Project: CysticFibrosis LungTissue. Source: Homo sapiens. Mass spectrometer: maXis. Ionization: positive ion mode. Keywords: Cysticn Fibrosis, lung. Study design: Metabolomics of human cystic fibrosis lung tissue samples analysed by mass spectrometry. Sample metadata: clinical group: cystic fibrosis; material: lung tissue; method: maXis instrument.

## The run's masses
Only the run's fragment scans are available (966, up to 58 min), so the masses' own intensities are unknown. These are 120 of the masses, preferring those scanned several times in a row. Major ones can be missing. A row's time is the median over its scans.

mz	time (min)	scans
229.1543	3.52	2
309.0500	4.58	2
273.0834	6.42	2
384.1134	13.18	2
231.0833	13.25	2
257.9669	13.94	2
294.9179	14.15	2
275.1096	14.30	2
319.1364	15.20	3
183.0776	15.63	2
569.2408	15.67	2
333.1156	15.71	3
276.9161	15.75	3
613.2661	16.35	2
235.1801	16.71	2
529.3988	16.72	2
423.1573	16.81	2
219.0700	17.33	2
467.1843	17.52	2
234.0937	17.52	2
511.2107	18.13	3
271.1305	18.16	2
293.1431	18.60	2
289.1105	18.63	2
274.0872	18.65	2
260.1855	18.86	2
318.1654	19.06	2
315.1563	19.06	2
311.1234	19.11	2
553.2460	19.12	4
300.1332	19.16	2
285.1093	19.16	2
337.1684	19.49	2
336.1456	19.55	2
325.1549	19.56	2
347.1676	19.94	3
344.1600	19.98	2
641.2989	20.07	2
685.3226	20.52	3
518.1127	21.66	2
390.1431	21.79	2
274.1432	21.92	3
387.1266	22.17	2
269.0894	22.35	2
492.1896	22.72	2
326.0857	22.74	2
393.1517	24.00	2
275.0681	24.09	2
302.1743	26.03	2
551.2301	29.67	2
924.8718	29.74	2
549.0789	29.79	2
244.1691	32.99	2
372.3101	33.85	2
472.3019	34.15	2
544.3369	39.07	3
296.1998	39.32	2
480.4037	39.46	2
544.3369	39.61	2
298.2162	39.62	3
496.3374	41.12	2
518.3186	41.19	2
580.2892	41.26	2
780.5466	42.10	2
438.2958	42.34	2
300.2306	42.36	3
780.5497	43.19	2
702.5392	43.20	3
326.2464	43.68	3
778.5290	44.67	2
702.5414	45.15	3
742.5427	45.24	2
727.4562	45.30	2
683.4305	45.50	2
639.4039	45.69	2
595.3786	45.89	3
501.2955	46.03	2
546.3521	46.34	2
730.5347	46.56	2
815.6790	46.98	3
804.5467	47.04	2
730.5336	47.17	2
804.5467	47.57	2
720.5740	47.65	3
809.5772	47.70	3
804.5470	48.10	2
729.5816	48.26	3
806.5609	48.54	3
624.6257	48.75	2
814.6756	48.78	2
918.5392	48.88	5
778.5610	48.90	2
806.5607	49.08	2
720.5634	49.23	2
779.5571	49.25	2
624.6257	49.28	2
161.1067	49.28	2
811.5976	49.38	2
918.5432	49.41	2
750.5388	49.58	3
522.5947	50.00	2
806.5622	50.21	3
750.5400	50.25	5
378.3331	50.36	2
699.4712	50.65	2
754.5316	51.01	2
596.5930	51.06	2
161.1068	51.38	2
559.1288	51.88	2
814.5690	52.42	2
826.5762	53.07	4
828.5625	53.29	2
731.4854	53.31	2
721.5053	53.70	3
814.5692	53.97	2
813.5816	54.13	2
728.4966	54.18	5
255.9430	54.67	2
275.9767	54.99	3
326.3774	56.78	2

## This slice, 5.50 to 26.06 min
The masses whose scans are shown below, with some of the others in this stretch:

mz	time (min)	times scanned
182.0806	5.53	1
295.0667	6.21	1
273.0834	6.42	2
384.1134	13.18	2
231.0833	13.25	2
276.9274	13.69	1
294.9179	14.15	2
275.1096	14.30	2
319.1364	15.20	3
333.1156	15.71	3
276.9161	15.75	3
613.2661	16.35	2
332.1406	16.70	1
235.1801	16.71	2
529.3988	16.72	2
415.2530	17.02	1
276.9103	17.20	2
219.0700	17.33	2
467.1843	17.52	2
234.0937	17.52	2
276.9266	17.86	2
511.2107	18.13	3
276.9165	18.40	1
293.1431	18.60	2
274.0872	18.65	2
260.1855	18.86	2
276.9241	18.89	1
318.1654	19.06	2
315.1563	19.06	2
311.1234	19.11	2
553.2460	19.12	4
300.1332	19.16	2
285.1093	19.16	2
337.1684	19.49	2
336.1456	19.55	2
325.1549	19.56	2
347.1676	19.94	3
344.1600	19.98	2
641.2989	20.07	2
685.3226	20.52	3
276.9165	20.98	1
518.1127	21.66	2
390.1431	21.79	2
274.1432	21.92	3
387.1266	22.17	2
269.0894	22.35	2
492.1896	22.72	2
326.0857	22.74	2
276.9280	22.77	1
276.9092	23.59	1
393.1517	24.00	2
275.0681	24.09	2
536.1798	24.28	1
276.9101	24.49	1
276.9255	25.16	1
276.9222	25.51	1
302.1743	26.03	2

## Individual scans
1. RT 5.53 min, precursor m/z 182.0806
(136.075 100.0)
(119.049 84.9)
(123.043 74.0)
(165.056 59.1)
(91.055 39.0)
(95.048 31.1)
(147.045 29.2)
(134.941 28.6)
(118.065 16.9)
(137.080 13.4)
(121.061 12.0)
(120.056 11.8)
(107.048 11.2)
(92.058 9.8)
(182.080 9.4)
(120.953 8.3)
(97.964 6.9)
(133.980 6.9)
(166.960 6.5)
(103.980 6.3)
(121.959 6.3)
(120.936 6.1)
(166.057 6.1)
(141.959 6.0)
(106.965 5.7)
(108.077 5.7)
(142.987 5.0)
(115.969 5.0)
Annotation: [M+H]+ of C9H11NO3, probably Tyrosine, NC(Cc1ccc(O)cc1)C(=O)O. Likely class: Carboxylic acids and derivatives.
Annotated peaks:
  91.055: C7H7+ benzyl/tropylium
  95.048: C6H7O+ from *c1ccc(O)cc1
  107.048: C7H7O+ hydroxybenzyl
  118.065: C8H8N+
  119.049: C8H7O+
  123.043: C7H7O2+
  136.075: C8H10NO+ tyrosine immonium
  147.045: C9H7O2+
  165.056: C9H9O3+
  182.080: precursor
Candidates for C9H11NO3 [M+H]+, with the chance of each:
  0.84 Tyrosine, NC(Cc1ccc(O)cc1)C(=O)O
  0.16 something else

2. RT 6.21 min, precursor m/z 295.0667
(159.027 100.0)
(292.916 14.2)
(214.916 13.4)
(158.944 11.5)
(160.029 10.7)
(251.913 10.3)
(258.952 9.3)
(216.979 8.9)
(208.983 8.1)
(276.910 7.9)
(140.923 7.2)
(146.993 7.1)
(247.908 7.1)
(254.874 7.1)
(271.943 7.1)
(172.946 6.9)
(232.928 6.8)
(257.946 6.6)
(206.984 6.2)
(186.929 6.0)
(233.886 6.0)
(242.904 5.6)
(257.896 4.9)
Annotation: Tentative composition C10H8N8NaO2+. This ion alone may not settle the call.
Annotated peaks:
  159.027: C5H4N4NaO+

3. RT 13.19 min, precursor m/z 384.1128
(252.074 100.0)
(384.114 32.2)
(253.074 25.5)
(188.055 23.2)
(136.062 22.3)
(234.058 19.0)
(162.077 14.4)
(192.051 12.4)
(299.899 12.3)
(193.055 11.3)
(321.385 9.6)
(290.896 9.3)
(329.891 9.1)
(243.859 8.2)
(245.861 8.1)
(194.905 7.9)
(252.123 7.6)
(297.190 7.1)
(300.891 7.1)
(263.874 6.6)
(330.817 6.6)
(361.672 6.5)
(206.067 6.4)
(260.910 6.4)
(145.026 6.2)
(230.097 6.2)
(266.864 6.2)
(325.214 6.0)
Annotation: Tentatively S-N6-succinyladenosine, O=C(O)CC(Nc1ncnc2c1ncn2C1OC(CO)C(O)C1O)C(=O)O (C14H17N5O8, [M+H]+).
Annotated peaks:
  145.026: C4H5N2O4+
  193.055: C4H9N4O5+
  252.074: C9H10N5O4+
  384.114: precursor
Candidates for C14H17N5O8 [M+H]+, with the chance of each:
  0.60 S-N6-succinyladenosine, O=C(O)CC(Nc1ncnc2c1ncn2C1OC(CO)C(O)C1O)C(=O)O
  0.40 something else

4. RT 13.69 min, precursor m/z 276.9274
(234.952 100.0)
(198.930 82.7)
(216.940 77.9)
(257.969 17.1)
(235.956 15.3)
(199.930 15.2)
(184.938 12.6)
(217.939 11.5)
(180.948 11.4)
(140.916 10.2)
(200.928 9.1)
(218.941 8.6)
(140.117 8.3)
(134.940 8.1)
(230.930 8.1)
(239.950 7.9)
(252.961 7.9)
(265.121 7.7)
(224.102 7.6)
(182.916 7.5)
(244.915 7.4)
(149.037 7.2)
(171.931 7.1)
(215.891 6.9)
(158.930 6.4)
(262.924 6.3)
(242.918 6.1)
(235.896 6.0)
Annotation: Likely inorganic or metal-containing ion.

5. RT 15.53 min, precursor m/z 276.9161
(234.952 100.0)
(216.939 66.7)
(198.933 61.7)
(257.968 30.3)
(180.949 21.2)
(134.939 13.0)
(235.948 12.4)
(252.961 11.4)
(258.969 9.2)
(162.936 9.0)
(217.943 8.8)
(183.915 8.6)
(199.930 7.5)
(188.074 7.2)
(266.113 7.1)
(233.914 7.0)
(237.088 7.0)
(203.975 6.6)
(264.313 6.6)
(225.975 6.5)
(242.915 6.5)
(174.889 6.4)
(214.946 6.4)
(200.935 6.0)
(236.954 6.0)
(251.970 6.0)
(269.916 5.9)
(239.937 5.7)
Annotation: Likely inorganic or metal-containing ion.

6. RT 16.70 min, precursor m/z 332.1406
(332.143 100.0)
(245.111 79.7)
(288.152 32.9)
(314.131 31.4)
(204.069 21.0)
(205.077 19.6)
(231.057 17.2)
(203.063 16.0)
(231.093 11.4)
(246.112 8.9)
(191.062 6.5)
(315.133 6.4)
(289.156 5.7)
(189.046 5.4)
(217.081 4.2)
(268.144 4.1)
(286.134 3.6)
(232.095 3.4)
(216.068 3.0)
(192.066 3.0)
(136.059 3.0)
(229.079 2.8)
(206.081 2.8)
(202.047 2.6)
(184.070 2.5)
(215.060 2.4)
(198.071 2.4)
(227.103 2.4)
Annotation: C17H19FN3O3+; most likely C17H18FN3O3 as [M+H]+. No structure assigned.
Annotated peaks:
  189.046: C10H6FN2O+
  191.062: C10H8FN2O+
  231.057: C12H8FN2O2+
  245.111: C14H14FN2O+
  286.134: C16H17FN3O+
  288.152: C16H19FN3O+
  314.131: C17H17FN3O2+
  332.143: precursor

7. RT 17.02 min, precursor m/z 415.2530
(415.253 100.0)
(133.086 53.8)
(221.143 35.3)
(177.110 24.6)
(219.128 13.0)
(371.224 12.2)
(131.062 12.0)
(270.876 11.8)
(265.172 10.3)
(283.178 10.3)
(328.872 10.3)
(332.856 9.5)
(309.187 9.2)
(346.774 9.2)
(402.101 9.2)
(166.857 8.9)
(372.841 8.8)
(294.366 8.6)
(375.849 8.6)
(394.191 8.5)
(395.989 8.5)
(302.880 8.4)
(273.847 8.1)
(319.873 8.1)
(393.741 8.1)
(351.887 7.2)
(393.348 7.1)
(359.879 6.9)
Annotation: Tentative composition C18H39O10+. A better scan would help confirm this.

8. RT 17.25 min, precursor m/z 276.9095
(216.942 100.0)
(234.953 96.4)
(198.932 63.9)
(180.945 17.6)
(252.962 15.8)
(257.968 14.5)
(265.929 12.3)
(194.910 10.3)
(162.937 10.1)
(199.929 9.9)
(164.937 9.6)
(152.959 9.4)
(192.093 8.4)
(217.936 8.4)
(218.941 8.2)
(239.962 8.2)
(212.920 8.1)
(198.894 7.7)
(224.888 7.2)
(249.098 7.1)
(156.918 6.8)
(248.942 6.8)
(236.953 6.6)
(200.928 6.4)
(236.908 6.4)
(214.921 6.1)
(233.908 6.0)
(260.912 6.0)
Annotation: Likely inorganic or metal-containing ion.

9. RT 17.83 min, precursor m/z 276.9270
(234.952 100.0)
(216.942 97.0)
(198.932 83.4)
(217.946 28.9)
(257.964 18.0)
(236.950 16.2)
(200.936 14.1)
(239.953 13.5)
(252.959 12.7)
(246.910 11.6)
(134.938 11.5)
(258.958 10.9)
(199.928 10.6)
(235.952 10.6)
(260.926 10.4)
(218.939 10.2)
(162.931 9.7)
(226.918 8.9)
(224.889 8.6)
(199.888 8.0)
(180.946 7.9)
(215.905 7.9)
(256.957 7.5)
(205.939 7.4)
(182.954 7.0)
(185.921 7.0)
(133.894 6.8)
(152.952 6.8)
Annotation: Likely inorganic or metal-containing ion.

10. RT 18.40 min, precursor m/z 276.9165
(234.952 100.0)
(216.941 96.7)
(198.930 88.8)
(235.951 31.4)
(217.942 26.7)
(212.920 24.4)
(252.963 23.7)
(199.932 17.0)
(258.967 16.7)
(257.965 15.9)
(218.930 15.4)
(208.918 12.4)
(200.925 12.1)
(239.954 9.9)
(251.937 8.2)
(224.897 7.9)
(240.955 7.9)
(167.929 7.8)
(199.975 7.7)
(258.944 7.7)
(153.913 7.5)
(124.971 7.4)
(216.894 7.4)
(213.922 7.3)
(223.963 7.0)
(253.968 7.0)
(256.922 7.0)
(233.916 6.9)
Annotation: Likely inorganic or metal-containing ion.

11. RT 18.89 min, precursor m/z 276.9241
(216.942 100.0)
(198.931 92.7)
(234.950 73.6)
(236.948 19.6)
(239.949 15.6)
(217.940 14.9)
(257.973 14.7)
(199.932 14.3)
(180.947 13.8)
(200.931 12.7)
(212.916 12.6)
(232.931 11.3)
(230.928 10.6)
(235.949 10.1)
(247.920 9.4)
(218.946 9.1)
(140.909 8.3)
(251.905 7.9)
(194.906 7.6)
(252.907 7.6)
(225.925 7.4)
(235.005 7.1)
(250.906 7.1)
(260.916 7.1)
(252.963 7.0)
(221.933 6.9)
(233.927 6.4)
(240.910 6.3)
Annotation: Likely inorganic or metal-containing ion.

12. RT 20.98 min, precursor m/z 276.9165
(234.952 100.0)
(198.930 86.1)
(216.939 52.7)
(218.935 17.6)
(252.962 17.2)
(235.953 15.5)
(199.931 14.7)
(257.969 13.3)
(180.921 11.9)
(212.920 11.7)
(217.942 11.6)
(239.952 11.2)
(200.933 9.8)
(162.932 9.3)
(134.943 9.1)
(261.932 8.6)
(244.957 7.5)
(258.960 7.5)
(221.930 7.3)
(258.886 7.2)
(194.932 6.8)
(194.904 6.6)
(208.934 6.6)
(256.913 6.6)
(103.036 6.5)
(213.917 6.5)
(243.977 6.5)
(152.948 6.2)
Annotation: Likely inorganic or metal-containing ion.

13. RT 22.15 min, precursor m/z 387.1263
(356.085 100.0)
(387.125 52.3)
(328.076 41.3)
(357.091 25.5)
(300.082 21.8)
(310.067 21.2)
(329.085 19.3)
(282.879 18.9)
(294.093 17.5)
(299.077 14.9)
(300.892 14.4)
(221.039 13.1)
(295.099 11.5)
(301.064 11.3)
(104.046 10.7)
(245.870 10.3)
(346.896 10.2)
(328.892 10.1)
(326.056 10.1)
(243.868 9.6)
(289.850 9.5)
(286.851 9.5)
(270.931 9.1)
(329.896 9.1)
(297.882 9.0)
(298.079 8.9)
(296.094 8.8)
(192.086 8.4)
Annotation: Tentatively Axitinib, CNC(=O)c1ccccc1Sc1ccc2c(C=Cc3ccccn3)[nH]nc2c1 (C22H18N4OS, [M+H]+). Likely class: Thioethers.
Annotated peaks:
  300.082: C20H14NS+
  310.067: C21H12NS+
  328.076: C21H14NOS+
  329.085: C19H13N4S+
  356.085: C21H14N3OS+
  387.125: precursor
Candidates for C22H18N4OS [M+H]+, with the chance of each:
  0.58 Axitinib, CNC(=O)c1ccccc1Sc1ccc2c(C=Cc3ccccn3)[nH]nc2c1
  0.42 something else

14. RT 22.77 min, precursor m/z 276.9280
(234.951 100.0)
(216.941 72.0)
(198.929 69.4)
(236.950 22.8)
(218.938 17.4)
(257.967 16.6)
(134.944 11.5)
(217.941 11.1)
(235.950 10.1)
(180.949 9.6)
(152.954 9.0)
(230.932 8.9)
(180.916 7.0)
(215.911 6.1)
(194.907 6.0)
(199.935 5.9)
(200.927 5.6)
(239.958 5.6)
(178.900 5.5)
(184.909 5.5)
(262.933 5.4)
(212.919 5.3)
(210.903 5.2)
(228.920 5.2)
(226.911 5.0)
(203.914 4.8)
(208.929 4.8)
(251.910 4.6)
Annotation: Likely inorganic or metal-containing ion.

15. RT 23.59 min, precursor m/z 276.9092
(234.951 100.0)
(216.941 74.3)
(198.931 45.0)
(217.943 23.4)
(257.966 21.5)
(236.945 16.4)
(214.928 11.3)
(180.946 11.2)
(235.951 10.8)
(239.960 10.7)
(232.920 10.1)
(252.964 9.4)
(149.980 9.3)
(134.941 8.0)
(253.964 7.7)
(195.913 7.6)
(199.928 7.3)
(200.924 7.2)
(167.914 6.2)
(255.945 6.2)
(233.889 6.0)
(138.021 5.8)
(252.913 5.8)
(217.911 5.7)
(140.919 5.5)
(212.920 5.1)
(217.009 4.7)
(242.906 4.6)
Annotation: Likely inorganic or metal-containing ion.

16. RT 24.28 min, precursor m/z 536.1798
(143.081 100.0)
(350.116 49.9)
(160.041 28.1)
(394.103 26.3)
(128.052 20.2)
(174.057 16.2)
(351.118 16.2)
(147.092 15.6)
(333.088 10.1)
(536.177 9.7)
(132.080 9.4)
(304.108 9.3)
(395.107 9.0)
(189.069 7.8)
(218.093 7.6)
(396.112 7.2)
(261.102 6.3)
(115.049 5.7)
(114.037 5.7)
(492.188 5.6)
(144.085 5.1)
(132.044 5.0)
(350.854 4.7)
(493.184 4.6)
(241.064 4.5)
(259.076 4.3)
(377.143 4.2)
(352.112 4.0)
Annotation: Tentatively CCN1CCN(C(=O)NC(C(=O)NC(C(=O)O)C2NC(C(=O)O)C(C)(C)S2)c2ccccc2)C(=O)C1=O or a related isomer (C23H29N5O8S, [M+H]+). Likely class: Carboxylic acids and derivatives.
Annotated peaks:
  114.037: C5H8NS+
  115.049: C4H7N2O2+
  128.052: C6H10NS+
  132.044: C8H6NO+
  132.080: C9H10N+
  143.081: C6H11N2O2+
  147.092: C9H11N2+
  218.093: C11H12N3O2+
  492.188: C22H30N5O6S+
  536.177: precursor

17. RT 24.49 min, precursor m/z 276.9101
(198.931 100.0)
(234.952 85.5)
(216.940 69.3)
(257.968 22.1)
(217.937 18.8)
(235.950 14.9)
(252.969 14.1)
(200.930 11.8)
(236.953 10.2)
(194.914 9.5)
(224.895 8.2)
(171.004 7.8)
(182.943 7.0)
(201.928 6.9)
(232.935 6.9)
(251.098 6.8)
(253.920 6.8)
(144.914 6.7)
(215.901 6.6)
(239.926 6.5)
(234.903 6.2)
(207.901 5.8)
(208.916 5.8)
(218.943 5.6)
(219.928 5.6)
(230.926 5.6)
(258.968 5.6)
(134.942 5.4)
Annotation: Likely inorganic or metal-containing ion.

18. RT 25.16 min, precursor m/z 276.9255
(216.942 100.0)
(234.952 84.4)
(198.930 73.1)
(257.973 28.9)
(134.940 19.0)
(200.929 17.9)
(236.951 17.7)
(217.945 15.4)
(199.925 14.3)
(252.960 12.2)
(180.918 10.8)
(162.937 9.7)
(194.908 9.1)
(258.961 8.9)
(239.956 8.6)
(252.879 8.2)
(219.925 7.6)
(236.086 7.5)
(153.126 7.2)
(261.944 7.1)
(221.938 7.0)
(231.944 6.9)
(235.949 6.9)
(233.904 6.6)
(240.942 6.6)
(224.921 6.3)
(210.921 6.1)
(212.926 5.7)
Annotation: Likely inorganic or metal-containing ion.

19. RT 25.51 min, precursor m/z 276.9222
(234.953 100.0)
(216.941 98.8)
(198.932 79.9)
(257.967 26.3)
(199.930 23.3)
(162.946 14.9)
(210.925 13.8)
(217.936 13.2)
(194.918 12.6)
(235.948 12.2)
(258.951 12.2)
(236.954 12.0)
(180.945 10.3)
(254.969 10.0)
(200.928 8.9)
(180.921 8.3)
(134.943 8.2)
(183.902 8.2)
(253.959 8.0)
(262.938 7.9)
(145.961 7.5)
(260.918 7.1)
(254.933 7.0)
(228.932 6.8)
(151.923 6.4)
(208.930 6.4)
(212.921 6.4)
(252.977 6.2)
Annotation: Likely inorganic or metal-containing ion.

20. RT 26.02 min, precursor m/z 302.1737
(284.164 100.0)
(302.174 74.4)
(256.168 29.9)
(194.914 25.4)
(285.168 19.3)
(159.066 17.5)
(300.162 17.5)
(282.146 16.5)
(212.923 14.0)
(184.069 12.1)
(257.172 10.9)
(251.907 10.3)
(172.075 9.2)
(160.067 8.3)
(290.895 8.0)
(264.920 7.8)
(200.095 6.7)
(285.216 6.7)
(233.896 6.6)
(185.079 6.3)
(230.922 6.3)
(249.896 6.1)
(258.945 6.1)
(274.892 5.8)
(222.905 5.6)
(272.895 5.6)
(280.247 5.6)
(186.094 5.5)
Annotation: Tentative composition C18H24NO3+.

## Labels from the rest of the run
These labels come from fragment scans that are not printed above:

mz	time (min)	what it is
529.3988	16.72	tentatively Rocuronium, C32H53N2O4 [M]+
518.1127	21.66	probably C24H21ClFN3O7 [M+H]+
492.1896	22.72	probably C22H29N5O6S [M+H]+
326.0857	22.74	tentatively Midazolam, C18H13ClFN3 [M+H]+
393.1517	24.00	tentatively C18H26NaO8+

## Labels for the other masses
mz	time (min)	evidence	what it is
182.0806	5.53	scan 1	likely Tyrosine, C9H11NO3 [M+H]+
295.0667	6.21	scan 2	tentatively C10H8N8NaO2+
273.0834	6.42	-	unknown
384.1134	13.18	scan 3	tentatively S-N6-succinyladenosine, C14H17N5O8 [M+H]+
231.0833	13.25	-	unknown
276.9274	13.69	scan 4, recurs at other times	probably an inorganic or metal-containing ion (perhaps background, or a peak's tail)
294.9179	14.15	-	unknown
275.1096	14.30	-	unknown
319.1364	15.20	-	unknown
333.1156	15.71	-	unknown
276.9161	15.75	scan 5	probably an inorganic or metal-containing ion
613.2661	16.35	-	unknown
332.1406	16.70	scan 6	probably C17H18FN3O3 [M+H]+
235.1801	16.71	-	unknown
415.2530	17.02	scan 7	tentatively C18H39O10+
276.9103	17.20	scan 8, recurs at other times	probably an inorganic or metal-containing ion (perhaps background, or a peak's tail)
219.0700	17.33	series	probably a PEG-type polymer or detergent, one of a series 44.026 Da apart in neutral mass
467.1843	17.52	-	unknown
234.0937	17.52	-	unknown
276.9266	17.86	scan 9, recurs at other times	probably an inorganic or metal-containing ion (perhaps background, or a peak's tail)
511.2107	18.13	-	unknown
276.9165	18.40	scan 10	probably an inorganic or metal-containing ion
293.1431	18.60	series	probably a PEG-type polymer or detergent, one of a series 44.026 Da apart in neutral mass
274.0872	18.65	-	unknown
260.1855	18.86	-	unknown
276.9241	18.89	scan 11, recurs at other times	probably an inorganic or metal-containing ion (perhaps background, or a peak's tail)
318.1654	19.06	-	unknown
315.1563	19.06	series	probably a PEG-type polymer or detergent, one of a series 44.026 Da apart in neutral mass
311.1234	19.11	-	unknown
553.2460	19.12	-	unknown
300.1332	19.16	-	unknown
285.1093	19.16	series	probably a PEG-type polymer or detergent, one of a series 44.026 Da apart in neutral mass
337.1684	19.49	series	probably a PEG-type polymer or detergent, one of a series 44.026 Da apart in neutral mass
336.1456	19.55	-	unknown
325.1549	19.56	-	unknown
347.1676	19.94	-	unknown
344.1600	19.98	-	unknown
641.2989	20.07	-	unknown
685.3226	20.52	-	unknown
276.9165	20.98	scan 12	probably an inorganic or metal-containing ion
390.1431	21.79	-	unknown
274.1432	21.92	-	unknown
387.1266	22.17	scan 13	tentatively Axitinib, C22H18N4OS [M+H]+
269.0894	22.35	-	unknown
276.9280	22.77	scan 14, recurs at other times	probably an inorganic or metal-containing ion (perhaps background, or a peak's tail)
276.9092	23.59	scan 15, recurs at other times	probably an inorganic or metal-containing ion (perhaps background, or a peak's tail)
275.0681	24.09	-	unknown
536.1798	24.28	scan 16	tentatively CCN1CCN(C(=O)NC(C(=O)NC(C(=O)O)C2NC(C(=O)O)C(C)(C)S2)c2ccccc2)C(=O)C1=O or an isomer, C23H29N5O8S [M+H]+
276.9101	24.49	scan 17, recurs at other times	probably an inorganic or metal-containing ion (perhaps background, or a peak's tail)
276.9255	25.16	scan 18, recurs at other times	probably an inorganic or metal-containing ion (perhaps background, or a peak's tail)
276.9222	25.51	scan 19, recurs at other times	probably an inorganic or metal-containing ion (perhaps background, or a peak's tail)
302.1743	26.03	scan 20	tentatively C18H24NO3+